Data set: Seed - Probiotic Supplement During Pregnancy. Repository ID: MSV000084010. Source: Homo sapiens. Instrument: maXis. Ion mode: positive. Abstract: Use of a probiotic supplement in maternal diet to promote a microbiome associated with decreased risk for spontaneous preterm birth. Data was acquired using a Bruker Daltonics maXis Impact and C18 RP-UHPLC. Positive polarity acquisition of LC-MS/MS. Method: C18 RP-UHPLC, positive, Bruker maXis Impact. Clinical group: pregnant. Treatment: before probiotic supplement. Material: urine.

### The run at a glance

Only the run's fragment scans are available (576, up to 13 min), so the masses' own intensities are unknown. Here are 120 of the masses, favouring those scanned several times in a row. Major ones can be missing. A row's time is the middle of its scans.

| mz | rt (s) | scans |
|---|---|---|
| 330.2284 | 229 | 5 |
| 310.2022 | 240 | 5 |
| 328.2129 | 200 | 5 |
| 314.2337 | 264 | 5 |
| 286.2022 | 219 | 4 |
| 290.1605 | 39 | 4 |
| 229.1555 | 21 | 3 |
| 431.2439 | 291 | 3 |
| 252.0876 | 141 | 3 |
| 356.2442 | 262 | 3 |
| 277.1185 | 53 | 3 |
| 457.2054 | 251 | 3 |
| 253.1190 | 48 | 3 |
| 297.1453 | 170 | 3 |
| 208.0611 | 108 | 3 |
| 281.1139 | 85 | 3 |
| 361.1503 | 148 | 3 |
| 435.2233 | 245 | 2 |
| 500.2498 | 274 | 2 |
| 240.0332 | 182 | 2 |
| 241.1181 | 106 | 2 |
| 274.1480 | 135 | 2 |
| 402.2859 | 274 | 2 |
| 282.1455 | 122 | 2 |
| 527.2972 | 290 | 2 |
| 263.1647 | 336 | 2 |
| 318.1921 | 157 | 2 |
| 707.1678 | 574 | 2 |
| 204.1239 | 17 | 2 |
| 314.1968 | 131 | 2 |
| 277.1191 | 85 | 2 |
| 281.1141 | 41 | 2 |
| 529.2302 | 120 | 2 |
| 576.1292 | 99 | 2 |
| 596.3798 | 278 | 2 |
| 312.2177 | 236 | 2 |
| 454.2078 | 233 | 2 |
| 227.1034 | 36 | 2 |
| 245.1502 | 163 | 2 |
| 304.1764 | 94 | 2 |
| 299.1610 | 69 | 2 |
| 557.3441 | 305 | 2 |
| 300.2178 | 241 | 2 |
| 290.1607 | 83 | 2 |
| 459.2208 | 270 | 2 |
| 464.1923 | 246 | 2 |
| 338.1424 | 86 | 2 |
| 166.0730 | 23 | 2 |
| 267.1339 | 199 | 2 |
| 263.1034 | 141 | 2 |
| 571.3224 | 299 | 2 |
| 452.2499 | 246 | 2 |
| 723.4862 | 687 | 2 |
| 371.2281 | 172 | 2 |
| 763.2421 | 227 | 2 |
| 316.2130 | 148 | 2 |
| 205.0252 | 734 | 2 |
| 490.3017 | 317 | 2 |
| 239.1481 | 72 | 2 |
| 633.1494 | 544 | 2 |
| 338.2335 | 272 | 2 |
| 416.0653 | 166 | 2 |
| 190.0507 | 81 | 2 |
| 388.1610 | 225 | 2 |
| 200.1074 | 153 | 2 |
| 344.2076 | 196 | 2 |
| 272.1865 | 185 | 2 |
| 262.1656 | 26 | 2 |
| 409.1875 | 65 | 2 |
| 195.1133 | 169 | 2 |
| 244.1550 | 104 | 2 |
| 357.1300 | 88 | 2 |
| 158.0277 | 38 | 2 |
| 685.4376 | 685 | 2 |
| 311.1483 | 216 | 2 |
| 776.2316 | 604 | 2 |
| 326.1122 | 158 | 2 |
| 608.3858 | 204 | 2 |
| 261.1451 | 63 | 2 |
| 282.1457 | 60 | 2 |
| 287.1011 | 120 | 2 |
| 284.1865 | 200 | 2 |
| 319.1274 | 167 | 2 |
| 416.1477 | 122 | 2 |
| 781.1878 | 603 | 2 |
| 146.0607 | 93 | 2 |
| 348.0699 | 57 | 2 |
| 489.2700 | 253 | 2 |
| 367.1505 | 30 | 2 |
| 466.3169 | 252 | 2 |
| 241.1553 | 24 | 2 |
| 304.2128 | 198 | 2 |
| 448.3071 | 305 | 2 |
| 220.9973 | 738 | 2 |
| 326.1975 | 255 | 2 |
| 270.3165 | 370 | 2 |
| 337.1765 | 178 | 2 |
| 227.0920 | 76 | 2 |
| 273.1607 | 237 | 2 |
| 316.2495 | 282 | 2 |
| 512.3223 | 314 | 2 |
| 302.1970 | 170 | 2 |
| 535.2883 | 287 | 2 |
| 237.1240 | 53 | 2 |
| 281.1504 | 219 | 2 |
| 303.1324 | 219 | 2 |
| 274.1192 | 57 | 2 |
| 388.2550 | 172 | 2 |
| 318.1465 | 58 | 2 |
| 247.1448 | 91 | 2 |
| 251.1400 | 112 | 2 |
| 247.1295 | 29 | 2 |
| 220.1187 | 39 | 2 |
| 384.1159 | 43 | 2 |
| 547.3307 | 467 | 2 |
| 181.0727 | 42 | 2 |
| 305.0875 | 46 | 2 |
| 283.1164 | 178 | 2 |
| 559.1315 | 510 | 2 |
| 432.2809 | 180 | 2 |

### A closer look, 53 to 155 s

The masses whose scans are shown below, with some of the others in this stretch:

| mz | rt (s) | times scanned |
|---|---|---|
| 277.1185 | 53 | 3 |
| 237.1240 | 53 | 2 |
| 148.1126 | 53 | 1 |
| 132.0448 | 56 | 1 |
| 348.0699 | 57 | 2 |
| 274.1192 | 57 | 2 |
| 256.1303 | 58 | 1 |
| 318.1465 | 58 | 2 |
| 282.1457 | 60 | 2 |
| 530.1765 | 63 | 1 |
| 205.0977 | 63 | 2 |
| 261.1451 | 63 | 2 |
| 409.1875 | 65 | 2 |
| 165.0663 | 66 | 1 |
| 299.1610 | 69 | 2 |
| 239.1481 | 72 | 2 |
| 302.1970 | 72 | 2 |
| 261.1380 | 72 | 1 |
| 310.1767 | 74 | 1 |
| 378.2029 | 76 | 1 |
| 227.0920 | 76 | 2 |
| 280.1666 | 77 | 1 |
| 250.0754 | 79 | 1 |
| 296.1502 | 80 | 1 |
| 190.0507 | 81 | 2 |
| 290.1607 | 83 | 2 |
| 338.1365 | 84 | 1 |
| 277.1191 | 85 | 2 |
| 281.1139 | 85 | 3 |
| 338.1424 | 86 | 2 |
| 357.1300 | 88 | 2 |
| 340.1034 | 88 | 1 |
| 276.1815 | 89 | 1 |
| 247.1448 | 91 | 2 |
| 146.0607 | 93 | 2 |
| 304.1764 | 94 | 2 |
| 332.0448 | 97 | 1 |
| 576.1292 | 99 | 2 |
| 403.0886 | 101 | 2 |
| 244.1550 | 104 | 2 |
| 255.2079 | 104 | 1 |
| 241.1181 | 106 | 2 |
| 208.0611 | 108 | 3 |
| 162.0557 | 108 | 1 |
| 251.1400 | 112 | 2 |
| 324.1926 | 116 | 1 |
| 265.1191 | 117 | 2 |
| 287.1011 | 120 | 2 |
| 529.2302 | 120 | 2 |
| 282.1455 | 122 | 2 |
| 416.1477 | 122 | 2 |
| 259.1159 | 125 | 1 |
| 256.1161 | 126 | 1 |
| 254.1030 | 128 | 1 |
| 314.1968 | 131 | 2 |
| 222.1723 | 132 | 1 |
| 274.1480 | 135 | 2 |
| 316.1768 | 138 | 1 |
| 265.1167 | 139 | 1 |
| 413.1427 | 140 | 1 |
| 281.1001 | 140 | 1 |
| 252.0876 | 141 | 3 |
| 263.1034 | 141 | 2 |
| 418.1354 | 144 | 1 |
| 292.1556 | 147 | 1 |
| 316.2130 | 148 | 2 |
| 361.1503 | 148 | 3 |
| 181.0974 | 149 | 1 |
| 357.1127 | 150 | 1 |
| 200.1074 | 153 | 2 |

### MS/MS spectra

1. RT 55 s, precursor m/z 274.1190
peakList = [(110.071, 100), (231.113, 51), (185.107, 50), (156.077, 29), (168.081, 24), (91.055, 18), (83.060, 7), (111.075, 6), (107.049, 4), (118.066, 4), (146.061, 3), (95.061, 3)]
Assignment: Likely formula C14H15N3O3 ([M+H]+, ion C14H16N3O3+). Likely class: Carboxylic acids and derivatives.
Peak formulas, by exact mass:
- m/z 231.113 C13H15N2O2+ (HNCO lost)
- m/z 185.107 C12H13N2+ (C2H3NO3 lost)
- m/z 168.081 C12H10N+
- m/z 156.077 C6H10N3O2+
- m/z 110.071 C5H8N3+
- m/z 91.055 C7H7+
- m/z 83.060 C4H7N2+
Candidates for C14H15N3O3 [M+H]+, with the chance of each:
- O=C(Cc1ccccc1)NC(Cc1cnc[nH]1)C(=O)O, p=0.15
- none of these, p=0.85

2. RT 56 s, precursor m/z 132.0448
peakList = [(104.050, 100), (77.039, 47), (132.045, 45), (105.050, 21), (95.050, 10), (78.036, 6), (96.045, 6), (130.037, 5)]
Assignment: The ion is C8H6NO+.
Peak formulas, by exact mass:
- m/z 132.045 C8H6NO+ precursor
- m/z 104.050 C7H6N+ (CO lost)
- m/z 77.039 C6H5+ (C2HNO lost)

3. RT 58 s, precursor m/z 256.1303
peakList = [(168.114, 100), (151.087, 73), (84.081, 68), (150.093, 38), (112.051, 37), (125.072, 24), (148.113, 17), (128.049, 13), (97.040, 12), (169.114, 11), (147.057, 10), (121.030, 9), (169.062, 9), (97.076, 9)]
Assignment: Candidate ion formulas, none certain: C11H18N3O4+ 0.37. Low-mass fragments fit 148.113 C10H14N+, 125.072 C6H9N2O+, 97.076 C5H9N2+, 97.040 C4H5N2O+, 84.081 C5H10N+. Commonly read as 84.081 (lysine or pipecolate immonium), though other structures fit.

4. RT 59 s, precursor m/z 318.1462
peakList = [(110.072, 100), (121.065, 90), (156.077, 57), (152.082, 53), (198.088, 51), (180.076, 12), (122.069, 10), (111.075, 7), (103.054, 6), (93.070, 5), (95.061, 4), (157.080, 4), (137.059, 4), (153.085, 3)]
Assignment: Likely formula C16H19N3O4 ([M+H]+, ion C16H20N3O4+). Likely class: Carboxylic acids and derivatives.
Peak formulas, by exact mass:
- m/z 198.088 C8H12N3O3+
- m/z 180.076 C8H10N3O2+
- m/z 156.077 C6H10N3O2+
- m/z 152.082 C7H10N3O+
- m/z 121.065 C8H9O+
- m/z 110.072 C5H8N3+
- m/z 103.054 C8H7+
- m/z 95.061 C5H7N2+
- m/z 93.070 C7H9+

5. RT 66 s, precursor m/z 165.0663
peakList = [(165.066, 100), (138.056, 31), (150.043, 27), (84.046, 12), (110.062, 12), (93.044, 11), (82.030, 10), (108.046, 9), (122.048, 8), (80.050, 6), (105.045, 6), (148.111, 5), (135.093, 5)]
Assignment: Tentatively ricinine, COc1ccn(C)c(=O)c1C#N (C8H8N2O2, [M+H]+). The call may need more than this one scan.
Peak formulas, by exact mass:
- m/z 165.066 C8H9N2O2+ precursor
- m/z 150.043 C7H6N2O2+•
- m/z 138.056 C7H8NO2+ (HCN lost)
- m/z 122.048 C6H6N2O+•
- m/z 105.045 C6H5N2+ (C2H4O2 lost)
- m/z 84.046 C4H6NO+ (C4H3NO lost)
- m/z 82.030 C4H4NO+ (C4H5NO lost)
- m/z 80.050 C5H6N+ (C3H3NO2 lost)
Candidates for C8H8N2O2 [M+H]+, with the chance of each:
- ricinine, COc1ccn(C)c(=O)c1C#N, p=0.51
- COc1cc[nH]c(=O)c1CC#N (in silico), p=0.03
- none of these, p=0.46

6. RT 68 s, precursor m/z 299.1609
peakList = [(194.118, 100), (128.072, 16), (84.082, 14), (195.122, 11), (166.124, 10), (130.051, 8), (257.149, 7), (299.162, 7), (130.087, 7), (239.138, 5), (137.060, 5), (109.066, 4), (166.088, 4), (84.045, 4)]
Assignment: The ion is C14H23N2O5+. Likely class: Carboxylic acids and derivatives.
Peak formulas, by exact mass:
- m/z 299.162 C14H23N2O5+ precursor
- m/z 194.118 C11H16NO2+
- m/z 166.124 C10H16NO+
- m/z 137.060 C8H9O2+
- m/z 130.087 C6H12NO2+
- m/z 130.051 C5H8NO3+
- m/z 128.072 C6H10NO2+
- m/z 109.066 C7H9O+
- m/z 84.082 C5H10N+

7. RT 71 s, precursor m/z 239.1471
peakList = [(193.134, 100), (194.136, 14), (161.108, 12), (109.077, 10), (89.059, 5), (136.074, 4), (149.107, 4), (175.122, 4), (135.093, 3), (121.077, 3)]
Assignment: Low-mass fragments fit 89.059 C4H9O2+.

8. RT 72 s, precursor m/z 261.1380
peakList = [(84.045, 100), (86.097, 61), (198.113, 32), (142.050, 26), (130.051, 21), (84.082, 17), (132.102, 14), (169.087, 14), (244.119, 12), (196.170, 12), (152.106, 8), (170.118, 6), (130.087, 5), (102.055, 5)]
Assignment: Low-mass fragments fit 86.097 C5H12N+, 84.082 C5H10N+, 84.045 C4H6NO+. Commonly read as 86.097 (leucine or isoleucine immonium), 84.082 (lysine or pipecolate immonium), 84.045 (glutamate or glutamine fragment), though other structures fit.

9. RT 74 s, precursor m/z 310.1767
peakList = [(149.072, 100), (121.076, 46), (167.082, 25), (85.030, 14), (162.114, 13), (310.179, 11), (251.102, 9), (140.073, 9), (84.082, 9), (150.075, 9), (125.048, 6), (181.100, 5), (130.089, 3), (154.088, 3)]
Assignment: Likely formula C15H23N3O4 ([M+H]+, ion C15H24N3O4+).
Peak formulas, by exact mass:
- m/z 310.179 C15H24N3O4+ precursor
- m/z 167.082 C8H11N2O2+
- m/z 162.114 C7H16NO3+
- m/z 149.072 C8H9N2O+
- m/z 121.076 C7H9N2+
- m/z 85.030 C4H5O2+
- m/z 84.082 C5H10N+

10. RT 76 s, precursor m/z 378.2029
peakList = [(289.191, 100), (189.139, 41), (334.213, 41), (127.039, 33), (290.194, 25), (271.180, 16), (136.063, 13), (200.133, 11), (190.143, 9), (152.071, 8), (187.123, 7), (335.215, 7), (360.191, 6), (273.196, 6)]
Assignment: Candidate ion formulas, none certain: C19H28N3O5+ 0.74. If right, neutral C19H27N3O5, [M+H]+. Assuming C19H28N3O5+: fragments: 334.213 C18H28N3O3+, 289.191 C17H25N2O2+, 273.196 C17H25N2O+, 189.139 C12H17N2+, 187.123 C12H15N2+, 152.071 C8H10NO2+, 127.039 C6H7O3+. Mass differences fit CO2 to 334.213.

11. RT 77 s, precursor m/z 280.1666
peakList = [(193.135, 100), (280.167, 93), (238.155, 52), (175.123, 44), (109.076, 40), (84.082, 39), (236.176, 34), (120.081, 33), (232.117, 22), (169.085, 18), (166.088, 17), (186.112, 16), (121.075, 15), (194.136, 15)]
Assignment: Likely formula C14H21N3O3 ([M+H]+, ion C14H22N3O3+).
Peak formulas, by exact mass:
- m/z 280.167 C14H22N3O3+ precursor
- m/z 236.176 C13H22N3O+ (CO2 lost)
- m/z 193.135 C11H17N2O+ (C3H5NO2 lost)
- m/z 175.123 C11H15N2+
- m/z 169.085 C7H11N3O2+•
- m/z 166.088 C9H12NO2+
- m/z 120.081 C8H10N+
- m/z 109.076 C6H9N2+
- m/z 84.082 C5H10N+

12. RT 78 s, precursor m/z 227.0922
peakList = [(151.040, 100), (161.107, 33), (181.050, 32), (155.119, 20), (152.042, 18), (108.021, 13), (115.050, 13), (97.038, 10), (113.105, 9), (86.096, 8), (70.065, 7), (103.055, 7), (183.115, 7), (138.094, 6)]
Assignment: Likely formula C11H14O5 ([M+H]+, ion C11H15O5+).
Peak formulas, by exact mass:
- m/z 181.050 C9H9O4+ (C2H6O lost)
- m/z 151.040 C8H7O3+ (C3H8O2 lost)
- m/z 108.021 C6H4O2+•
- m/z 103.055 C8H7+

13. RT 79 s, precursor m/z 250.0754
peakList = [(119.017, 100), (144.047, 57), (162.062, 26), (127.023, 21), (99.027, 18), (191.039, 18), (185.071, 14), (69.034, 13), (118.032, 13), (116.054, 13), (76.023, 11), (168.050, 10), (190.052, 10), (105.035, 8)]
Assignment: Likely formula C9H15NO5S ([M+H]+, ion C9H16NO5S+). Likely class: Carboxylic acids and derivatives.
Peak formulas, by exact mass:
- m/z 191.039 C7H11O4S+ (C2H5NO lost)
- m/z 119.017 C4H7O2S+
- m/z 118.032 C4H8NOS+
- m/z 116.054 C5H10NS+
- m/z 99.027 C5H7S+
- m/z 76.023 C2H6NS+
- m/z 69.034 C4H5O+
Candidates for C9H15NO5S [M+H]+, with the chance of each:
- CC(=O)NC(CSCC(C)C(=O)O)C(=O)O, p=0.26
- 2-(2-acetamido-2-carboxyethyl)sulfanylbutanoic acid, CCC(SCC(NC(C)=O)C(=O)O)C(=O)O, p=0.03
- CC(=O)NC(CSCCCC(=O)O)C(=O)O (in silico), p=0.03
- none of these, p=0.68

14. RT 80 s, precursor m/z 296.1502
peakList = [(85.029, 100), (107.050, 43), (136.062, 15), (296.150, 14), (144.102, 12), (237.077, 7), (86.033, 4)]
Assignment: The ion is C15H22NO5+. Likely class: Fatty Acyls.
Peak formulas, by exact mass:
- m/z 296.150 C15H22NO5+ precursor
- m/z 237.077 C12H13O5+ (C3H9N lost)
- m/z 144.102 C7H14NO2+
- m/z 107.050 C7H7O+
- m/z 85.029 C4H5O2+
Candidates for C15H21NO5 [M+H]+, with the chance of each:
- 4-hydroxyphenylacetoylcarnitine, C[N+](C)(C)CC(CC(=O)[O-])OC(=O)Cc1ccc(O)cc1, p=0.28
- C[N+](C)(C)CC(CC(=O)[O-])OC(=O)Cc1cccc(O)c1 (in silico), p=0.03
- none of these, p=0.69

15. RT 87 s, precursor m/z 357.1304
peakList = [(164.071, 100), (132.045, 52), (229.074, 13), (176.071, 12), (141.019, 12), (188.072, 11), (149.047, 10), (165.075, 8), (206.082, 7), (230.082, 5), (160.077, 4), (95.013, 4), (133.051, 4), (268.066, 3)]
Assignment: Likely formula C15H17NO8 ([M+NH4]+, ion C15H21N2O8+).
Peak formulas, by exact mass:
- m/z 230.082 C13H12NO3+
- m/z 229.074 C13H11NO3+•
- m/z 206.082 C11H12NO3+
- m/z 188.072 C11H10NO2+
- m/z 176.071 C10H10NO2+
- m/z 164.071 C9H10NO2+
- m/z 160.077 C10H10NO+
- m/z 149.047 C8H7NO2+•
- m/z 141.019 C6H5O4+
- m/z 132.045 C8H6NO+
Candidates for C15H17NO8 [M+NH4]+, with the chance of each:
- 6-Hydroxy-5-methoxyindole glucuronide, COc1cc2cc[nH]c2cc1OC1OC(C(=O)O)C(O)C(O)C1O, p=0.10
- 5-Hydroxy-6-methoxyindole glucuronide, COc1cc2[nH]ccc2cc1OC1OC(C(=O)O)C(O)C(O)C1O, p=0.04
- none of these, p=0.86

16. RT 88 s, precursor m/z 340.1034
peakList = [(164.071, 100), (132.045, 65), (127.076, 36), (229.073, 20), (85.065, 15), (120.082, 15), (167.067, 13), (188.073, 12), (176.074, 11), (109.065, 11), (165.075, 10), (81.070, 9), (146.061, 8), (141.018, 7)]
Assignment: Elutes with scan 15, and the two masses fit one molecule, C15H17NO8, as [M+NH4]+ there and [M+H]+ here. The ion is then C15H18NO8+.
Peak formulas, by exact mass:
- m/z 229.073 C13H11NO3+•
- m/z 164.071 C9H10NO2+
- m/z 146.061 C9H8NO+
- m/z 141.018 C6H5O4+
- m/z 132.045 C8H6NO+
- m/z 127.076 C7H11O2+
- m/z 120.082 C8H10N+
- m/z 109.065 C7H9O+
- m/z 85.065 C5H9O+
- m/z 81.070 C6H9+

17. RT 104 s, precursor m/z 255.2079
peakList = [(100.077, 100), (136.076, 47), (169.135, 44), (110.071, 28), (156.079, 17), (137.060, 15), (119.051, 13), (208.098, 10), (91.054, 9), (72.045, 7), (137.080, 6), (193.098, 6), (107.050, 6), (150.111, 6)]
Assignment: Candidate ion formulas, none certain: C14H27N2O2+ 0.64. Assuming C14H27N2O2+: peaks explained: 169.135 C9H17N2O+, 137.060 C8H9O2+, 136.076 C8H10NO+, 107.050 C7H7O+, 100.077 C5H10NO+, 91.054 C7H7+, 72.045 C3H6NO+.

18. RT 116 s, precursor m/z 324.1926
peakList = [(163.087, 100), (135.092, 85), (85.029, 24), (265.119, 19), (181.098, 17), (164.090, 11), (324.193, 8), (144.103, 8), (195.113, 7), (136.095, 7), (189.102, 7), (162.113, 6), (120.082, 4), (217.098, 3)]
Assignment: Tentative composition C16H26N3O4+.
Peak formulas, by exact mass:
- m/z 324.193 C16H26N3O4+ precursor
- m/z 265.119 C13H17N2O4+ (C3H9N lost)
- m/z 195.113 C10H15N2O2+
- m/z 181.098 C9H13N2O2+
- m/z 163.087 C9H11N2O+
- m/z 162.113 C7H16NO3+
- m/z 144.103 C7H14NO2+
- m/z 135.092 C8H11N2+
- m/z 85.029 C4H5O2+

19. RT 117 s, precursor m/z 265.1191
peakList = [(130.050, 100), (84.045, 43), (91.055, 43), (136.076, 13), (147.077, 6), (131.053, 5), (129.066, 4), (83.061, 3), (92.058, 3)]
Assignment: Putatively Phenylacetylglutamine (C13H16N2O4, [M+H]+): NC(=O)CCC(NC(=O)Cc1ccccc1)C(=O)O. Belongs to Carboxylic acids and derivatives.
Peak formulas, by exact mass:
- m/z 147.077 C5H11N2O3+ from *NC(CCC(N)=O)C(=O)O
- m/z 136.076 C8H10NO+ from *NC(=O)Cc1ccccc1
- m/z 130.050 C5H8NO3+ from *C(CCC(N)=O)C(=O)O
- m/z 129.066 C5H9N2O2+
- m/z 91.055 C7H7+ benzyl/tropylium
- m/z 84.045 C4H6NO+
- m/z 83.061 C4H7N2+

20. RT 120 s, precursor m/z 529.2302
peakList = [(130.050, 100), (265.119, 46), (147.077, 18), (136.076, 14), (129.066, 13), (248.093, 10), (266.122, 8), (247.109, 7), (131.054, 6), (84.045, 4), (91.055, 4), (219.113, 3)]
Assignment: Elutes with scan 19, and together they fit one molecule, C13H16N2O4, as [M+H]+ there and [2M+H]+ here. The ion is then C26H33N4O8+.
Peak formulas, by exact mass:
- m/z 265.119 C13H17N2O4+
- m/z 248.093 C13H14NO4+
- m/z 247.109 C13H15N2O3+
- m/z 147.077 C5H11N2O3+
- m/z 136.076 C8H10NO+
- m/z 130.050 C5H8NO3+
- m/z 129.066 C5H9N2O2+

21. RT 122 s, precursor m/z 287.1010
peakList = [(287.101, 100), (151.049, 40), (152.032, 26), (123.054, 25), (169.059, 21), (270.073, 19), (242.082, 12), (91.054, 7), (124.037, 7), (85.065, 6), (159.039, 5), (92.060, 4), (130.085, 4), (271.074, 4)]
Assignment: Comes out with scan 19, and together they fit one molecule, C13H16N2O4, as [M+H]+ there and [M+Na]+ here. Phenylacetylglutamine, NC(=O)CCC(NC(=O)Cc1ccccc1)C(=O)O; C13H16N2O4, [M+Na]+. No standard was run. Likely class: Carboxylic acids and derivatives.
Peak formulas, by exact mass:
- m/z 287.101 C13H16N2NaO4+ precursor
- m/z 270.073 C13H13NNaO4+ (NH3 lost)
- m/z 169.059 C5H10N2NaO3+
- m/z 159.039 C3H8N2NaO4+
- m/z 152.032 C5H7NNaO3+
- m/z 151.049 C5H8N2NaO2+
- m/z 124.037 C4H7NNaO2+
- m/z 123.054 C4H8N2NaO+
- m/z 91.054 C7H7+ benzyl/tropylium
- m/z 85.065 C5H9O+
Candidates for C13H16N2O4 [M+Na]+, with the chance of each:
- Phenylacetylglutamine, NC(=O)CCC(NC(=O)Cc1ccccc1)C(=O)O, p=0.94
- none of these, p=0.06

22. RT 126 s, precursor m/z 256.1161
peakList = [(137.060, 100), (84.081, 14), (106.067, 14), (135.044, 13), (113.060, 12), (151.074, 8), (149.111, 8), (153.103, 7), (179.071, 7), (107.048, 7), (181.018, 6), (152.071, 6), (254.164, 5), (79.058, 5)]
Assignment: Candidate ion formulas, none certain: C10H19NNaO5+ 0.10. Low-mass fragments fit 153.103 C8H13N2O+, 113.060 C6H9O2+, 84.081 C5H10N+.

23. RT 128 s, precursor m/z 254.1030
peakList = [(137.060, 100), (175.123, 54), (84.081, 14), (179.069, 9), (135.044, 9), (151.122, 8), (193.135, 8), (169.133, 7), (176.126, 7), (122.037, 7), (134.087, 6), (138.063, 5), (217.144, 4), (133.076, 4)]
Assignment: Likely formula C12H15NO5 ([M+H]+, ion C12H16NO5+).
Peak formulas, by exact mass:
- m/z 137.060 C8H9O2+
- m/z 135.044 C8H7O2+
- m/z 84.081 C5H10N+
Candidates for C12H15NO5 [M+H]+, with the chance of each:
- Dihydroferuloylglycine, COc1cc(CCC(=O)OC(=O)CN)ccc1O, p=0.07
- 2-[3-(4-hydroxy-3-methoxyphenyl)propanoylamino]acetic acid, COc1cc(CCC(=O)NCC(=O)O)ccc1O (in silico), p=0.04
- none of these, p=0.89

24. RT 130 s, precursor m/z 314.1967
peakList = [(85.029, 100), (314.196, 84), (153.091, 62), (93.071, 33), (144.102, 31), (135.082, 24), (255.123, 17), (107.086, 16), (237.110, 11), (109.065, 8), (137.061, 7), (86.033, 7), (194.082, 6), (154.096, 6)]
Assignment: Lipid: CAR 9:2;O (C16H27NO5, [M+H]+).
Peak formulas, by exact mass:
- m/z 314.196 C16H28NO5+ precursor
- m/z 255.123 C13H19O5+ (C3H9N lost)
- m/z 153.091 C9H13O2+
- m/z 144.102 C7H14NO2+
- m/z 137.061 C8H9O2+
- m/z 135.082 C9H11O+
- m/z 109.065 C7H9O+
- m/z 107.086 C8H11+
- m/z 93.071 C7H9+
- m/z 85.029 C4H5O2+

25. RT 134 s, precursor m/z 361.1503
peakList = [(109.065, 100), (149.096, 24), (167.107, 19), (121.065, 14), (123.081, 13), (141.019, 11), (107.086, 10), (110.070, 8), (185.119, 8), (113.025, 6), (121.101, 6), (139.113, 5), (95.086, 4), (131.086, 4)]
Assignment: Likely formula C16H24O9 ([M+H]+, ion C16H25O9+).
Peak formulas, by exact mass:
- m/z 185.119 C10H17O3+
- m/z 167.107 C10H15O2+
- m/z 149.096 C10H13O+
- m/z 141.019 C6H5O4+
- m/z 139.113 C9H15O+
- m/z 123.081 C8H11O+
- m/z 121.101 C9H13+
- m/z 121.065 C8H9O+
- m/z 109.065 C7H9O+
- m/z 107.086 C8H11+
- m/z 95.086 C7H11+

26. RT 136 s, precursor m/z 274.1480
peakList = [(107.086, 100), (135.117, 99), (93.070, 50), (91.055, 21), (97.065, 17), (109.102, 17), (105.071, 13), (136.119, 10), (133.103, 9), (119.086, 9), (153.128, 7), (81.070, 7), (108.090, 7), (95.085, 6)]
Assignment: The ion is C13H24NO3S+.
Peak formulas, by exact mass:
- m/z 153.128 C10H17O+
- m/z 135.117 C10H15+
- m/z 119.086 C9H11+
- m/z 109.102 C8H13+
- m/z 107.086 C8H11+
- m/z 105.071 C8H9+
- m/z 97.065 C6H9O+
- m/z 93.070 C7H9+
- m/z 91.055 C7H7+
- m/z 81.070 C6H9+

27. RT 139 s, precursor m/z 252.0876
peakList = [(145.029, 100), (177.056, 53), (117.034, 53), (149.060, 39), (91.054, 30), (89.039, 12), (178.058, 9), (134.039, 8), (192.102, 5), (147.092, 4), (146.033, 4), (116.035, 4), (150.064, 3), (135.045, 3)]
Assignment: The ion is C12H14NO5+.
Peak formulas, by exact mass:
- m/z 177.056 C10H9O3+ (C2H5NO2 lost)
- m/z 149.060 C9H9O2+
- m/z 145.029 C9H5O2+
- m/z 117.034 C8H5O+
- m/z 91.054 C7H7+
- m/z 89.039 C7H5+

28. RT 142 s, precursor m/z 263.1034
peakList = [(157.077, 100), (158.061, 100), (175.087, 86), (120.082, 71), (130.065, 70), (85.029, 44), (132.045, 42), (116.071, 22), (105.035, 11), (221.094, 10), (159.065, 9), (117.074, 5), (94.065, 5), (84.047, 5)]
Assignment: Likely formula C13H14N2O4 ([M+H]+, ion C13H15N2O4+).
Peak formulas, by exact mass:
- m/z 175.087 C10H11N2O+ (C3H4O3 lost)
- m/z 158.061 C10H8NO+
- m/z 157.077 C10H9N2+
- m/z 132.045 C8H6NO+
- m/z 130.065 C9H8N+
- m/z 120.082 C8H10N+
- m/z 116.071 C5H10NO2+
- m/z 105.035 C7H5O+
- m/z 94.065 C6H8N+
- m/z 85.029 C4H5O2+

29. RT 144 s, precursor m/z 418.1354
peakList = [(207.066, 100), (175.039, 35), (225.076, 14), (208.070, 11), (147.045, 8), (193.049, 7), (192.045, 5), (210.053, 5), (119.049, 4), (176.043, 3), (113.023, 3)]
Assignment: Tentatively Sinapic acid glucuronide, COc1cc(C=CC(=O)O)cc(OC)c1OC1OC(C(=O)O)C(O)C(O)C1O or a related isomer (C17H20O11, [M+NH4]+). Likely class: Organooxygen compounds.
Peak formulas, by exact mass:
- m/z 225.076 C11H13O5+
- m/z 207.066 C11H11O4+
- m/z 193.049 C10H9O4+
- m/z 175.039 C10H7O3+
- m/z 147.045 C9H7O2+
- m/z 119.049 C8H7O+
Candidates for C17H20O11 [M+NH4]+, with the chance of each:
- Sinapic acid glucuronide, COc1cc(C=CC(=O)O)cc(OC)c1OC1OC(C(=O)O)C(O)C(O)C1O, p=0.11
- none of these, p=0.89

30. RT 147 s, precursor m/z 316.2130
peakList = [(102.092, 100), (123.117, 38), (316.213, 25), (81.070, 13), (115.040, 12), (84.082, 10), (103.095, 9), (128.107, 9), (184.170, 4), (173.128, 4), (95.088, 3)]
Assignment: Likely formula C16H29NO5 ([M+H]+, ion C16H30NO5+). Likely class: Fatty Acyls.
Peak formulas, by exact mass:
- m/z 316.213 C16H30NO5+ precursor
- m/z 184.170 C11H22NO+
- m/z 128.107 C7H14NO+
- m/z 123.117 C9H15+
- m/z 115.040 C5H7O3+
- m/z 102.092 C5H12NO+
- m/z 84.082 C5H10N+
- m/z 81.070 C6H9+
Candidates for C16H29NO5 [M+H]+, with the chance of each:
- COC(=O)CCC(=O)OCCN1C(C)(C)CC(O)CC1(C)C, p=0.11
- CC1(C)CC(OC(=O)CCCC(=O)O)CC(C)(C)N1CCO (in silico), p=0.03
- COC(=O)CCC(=O)OC1CC(C)(C)N(CCO)C(C)(C)C1 (in silico), p=0.03
- none of these, p=0.83

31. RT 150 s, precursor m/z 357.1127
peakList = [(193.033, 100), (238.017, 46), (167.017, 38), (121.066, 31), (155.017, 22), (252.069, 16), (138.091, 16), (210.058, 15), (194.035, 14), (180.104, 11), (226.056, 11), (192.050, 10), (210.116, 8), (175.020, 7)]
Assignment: Tentative composition C15H21N2O6S+.
Peak formulas, by exact mass:
- m/z 252.069 C12H14NO3S+
- m/z 238.017 C10H8NO4S+
- m/z 226.056 C13H10N2S+•
- m/z 193.033 C10H9O2S+
- m/z 180.104 C10H14NO2+
- m/z 167.017 C8H7O2S+
- m/z 155.017 C7H7O2S+
- m/z 121.066 C8H9O+

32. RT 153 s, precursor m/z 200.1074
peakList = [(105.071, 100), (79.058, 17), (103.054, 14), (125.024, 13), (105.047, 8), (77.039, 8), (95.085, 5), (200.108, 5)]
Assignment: The ion is C13H14NO+.
Peak formulas, by exact mass:
- m/z 200.108 C13H14NO+ precursor
- m/z 105.071 C8H9+ (C5H5NO lost)
- m/z 103.054 C8H7+ (C5H7NO lost)
- m/z 95.085 C7H11+
- m/z 77.039 C6H5+

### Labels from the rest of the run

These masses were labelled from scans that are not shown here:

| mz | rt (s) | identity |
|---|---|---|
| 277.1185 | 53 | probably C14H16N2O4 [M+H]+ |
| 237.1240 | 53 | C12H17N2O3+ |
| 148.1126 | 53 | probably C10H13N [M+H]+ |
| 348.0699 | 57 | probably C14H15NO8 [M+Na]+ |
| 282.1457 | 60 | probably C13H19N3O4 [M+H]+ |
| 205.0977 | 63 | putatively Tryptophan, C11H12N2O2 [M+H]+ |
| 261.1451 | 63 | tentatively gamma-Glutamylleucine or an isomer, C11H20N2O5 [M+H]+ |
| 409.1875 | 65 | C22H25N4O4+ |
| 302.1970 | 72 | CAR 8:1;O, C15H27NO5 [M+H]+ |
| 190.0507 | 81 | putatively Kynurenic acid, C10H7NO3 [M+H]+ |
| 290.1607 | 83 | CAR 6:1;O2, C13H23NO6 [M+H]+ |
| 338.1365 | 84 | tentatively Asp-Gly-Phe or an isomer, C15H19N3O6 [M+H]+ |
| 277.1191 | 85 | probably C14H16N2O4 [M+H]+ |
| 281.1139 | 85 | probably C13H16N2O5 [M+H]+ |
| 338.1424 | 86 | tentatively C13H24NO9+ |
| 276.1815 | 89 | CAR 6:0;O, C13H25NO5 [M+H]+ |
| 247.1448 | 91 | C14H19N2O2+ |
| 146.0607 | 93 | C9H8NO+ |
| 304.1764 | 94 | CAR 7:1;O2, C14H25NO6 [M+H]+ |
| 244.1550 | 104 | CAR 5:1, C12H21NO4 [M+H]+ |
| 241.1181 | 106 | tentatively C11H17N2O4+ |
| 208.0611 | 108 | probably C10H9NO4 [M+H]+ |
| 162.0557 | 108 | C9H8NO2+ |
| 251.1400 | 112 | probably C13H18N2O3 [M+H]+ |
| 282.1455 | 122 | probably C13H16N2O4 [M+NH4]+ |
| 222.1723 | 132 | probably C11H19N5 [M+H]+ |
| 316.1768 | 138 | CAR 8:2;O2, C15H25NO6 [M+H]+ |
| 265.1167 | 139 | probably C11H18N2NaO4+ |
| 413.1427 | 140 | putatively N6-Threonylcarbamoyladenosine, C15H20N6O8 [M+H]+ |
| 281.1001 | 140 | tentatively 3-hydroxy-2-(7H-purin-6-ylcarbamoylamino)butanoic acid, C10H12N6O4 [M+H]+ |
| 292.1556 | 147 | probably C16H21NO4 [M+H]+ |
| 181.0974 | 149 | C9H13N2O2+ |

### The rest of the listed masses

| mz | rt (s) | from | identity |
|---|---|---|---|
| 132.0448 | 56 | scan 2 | C8H6NO+ |
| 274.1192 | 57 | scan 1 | probably C14H15N3O3 [M+H]+ |
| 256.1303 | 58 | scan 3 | unknown |
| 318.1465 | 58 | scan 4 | probably C16H19N3O4 [M+H]+ |
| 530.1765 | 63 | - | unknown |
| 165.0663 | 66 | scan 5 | tentatively ricinine, C8H8N2O2 [M+H]+ |
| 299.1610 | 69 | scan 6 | C14H23N2O5+ |
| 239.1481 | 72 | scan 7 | unknown |
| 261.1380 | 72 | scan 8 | unknown |
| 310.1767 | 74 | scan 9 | probably C15H23N3O4 [M+H]+ |
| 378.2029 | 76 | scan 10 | unknown |
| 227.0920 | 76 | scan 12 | probably C11H14O5 [M+H]+ |
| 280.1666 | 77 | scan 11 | probably C14H21N3O3 [M+H]+ |
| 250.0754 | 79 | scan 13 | probably C9H15NO5S [M+H]+ |
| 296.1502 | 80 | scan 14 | C15H22NO5+ |
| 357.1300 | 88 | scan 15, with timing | probably [M+NH4]+ of the molecule that gives 340.1034 (C15H17NO8) |
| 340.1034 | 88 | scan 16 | probably C15H17NO8 [M+H]+ |
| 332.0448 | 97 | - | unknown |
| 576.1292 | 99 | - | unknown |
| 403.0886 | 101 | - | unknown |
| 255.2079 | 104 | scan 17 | unknown |
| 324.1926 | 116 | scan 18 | tentatively C16H26N3O4+ |
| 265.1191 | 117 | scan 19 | putatively Phenylacetylglutamine, C13H16N2O4 [M+H]+ |
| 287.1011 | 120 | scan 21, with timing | probably [M+Na]+ of the molecule that gives 265.1191 (putatively Phenylacetylglutamine) |
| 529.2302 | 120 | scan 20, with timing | probably [2M+H]+ of the molecule that gives 265.1191 (putatively Phenylacetylglutamine) |
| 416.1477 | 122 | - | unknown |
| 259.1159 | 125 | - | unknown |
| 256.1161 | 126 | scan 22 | unknown |
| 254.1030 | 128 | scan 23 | probably C12H15NO5 [M+H]+ |
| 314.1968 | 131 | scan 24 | CAR 9:2;O, C16H27NO5 [M+H]+ |
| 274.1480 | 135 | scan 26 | C13H24NO3S+ |
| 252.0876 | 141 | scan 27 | C12H14NO5+ |
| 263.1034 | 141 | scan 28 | probably C13H14N2O4 [M+H]+ |
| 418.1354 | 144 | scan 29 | tentatively Sinapic acid glucuronide or an isomer, C17H20O11 [M+NH4]+ |
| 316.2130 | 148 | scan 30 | probably C16H29NO5 [M+H]+ |
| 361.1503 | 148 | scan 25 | probably C16H24O9 [M+H]+ |
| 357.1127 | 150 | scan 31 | tentatively C15H21N2O6S+ |
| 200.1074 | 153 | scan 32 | C13H14NO+ |

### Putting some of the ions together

- At 88 s, 2 masses probably come from one molecule, C15H17NO8: 340.1034 [M+H]+ and 357.1300 [M+NH4]+.
- At 117 s, 3 masses probably come from one molecule, putatively Phenylacetylglutamine (C13H16N2O4): 265.1191 [M+H]+, 287.1011 [M+Na]+ and 529.2302 [2M+H]+.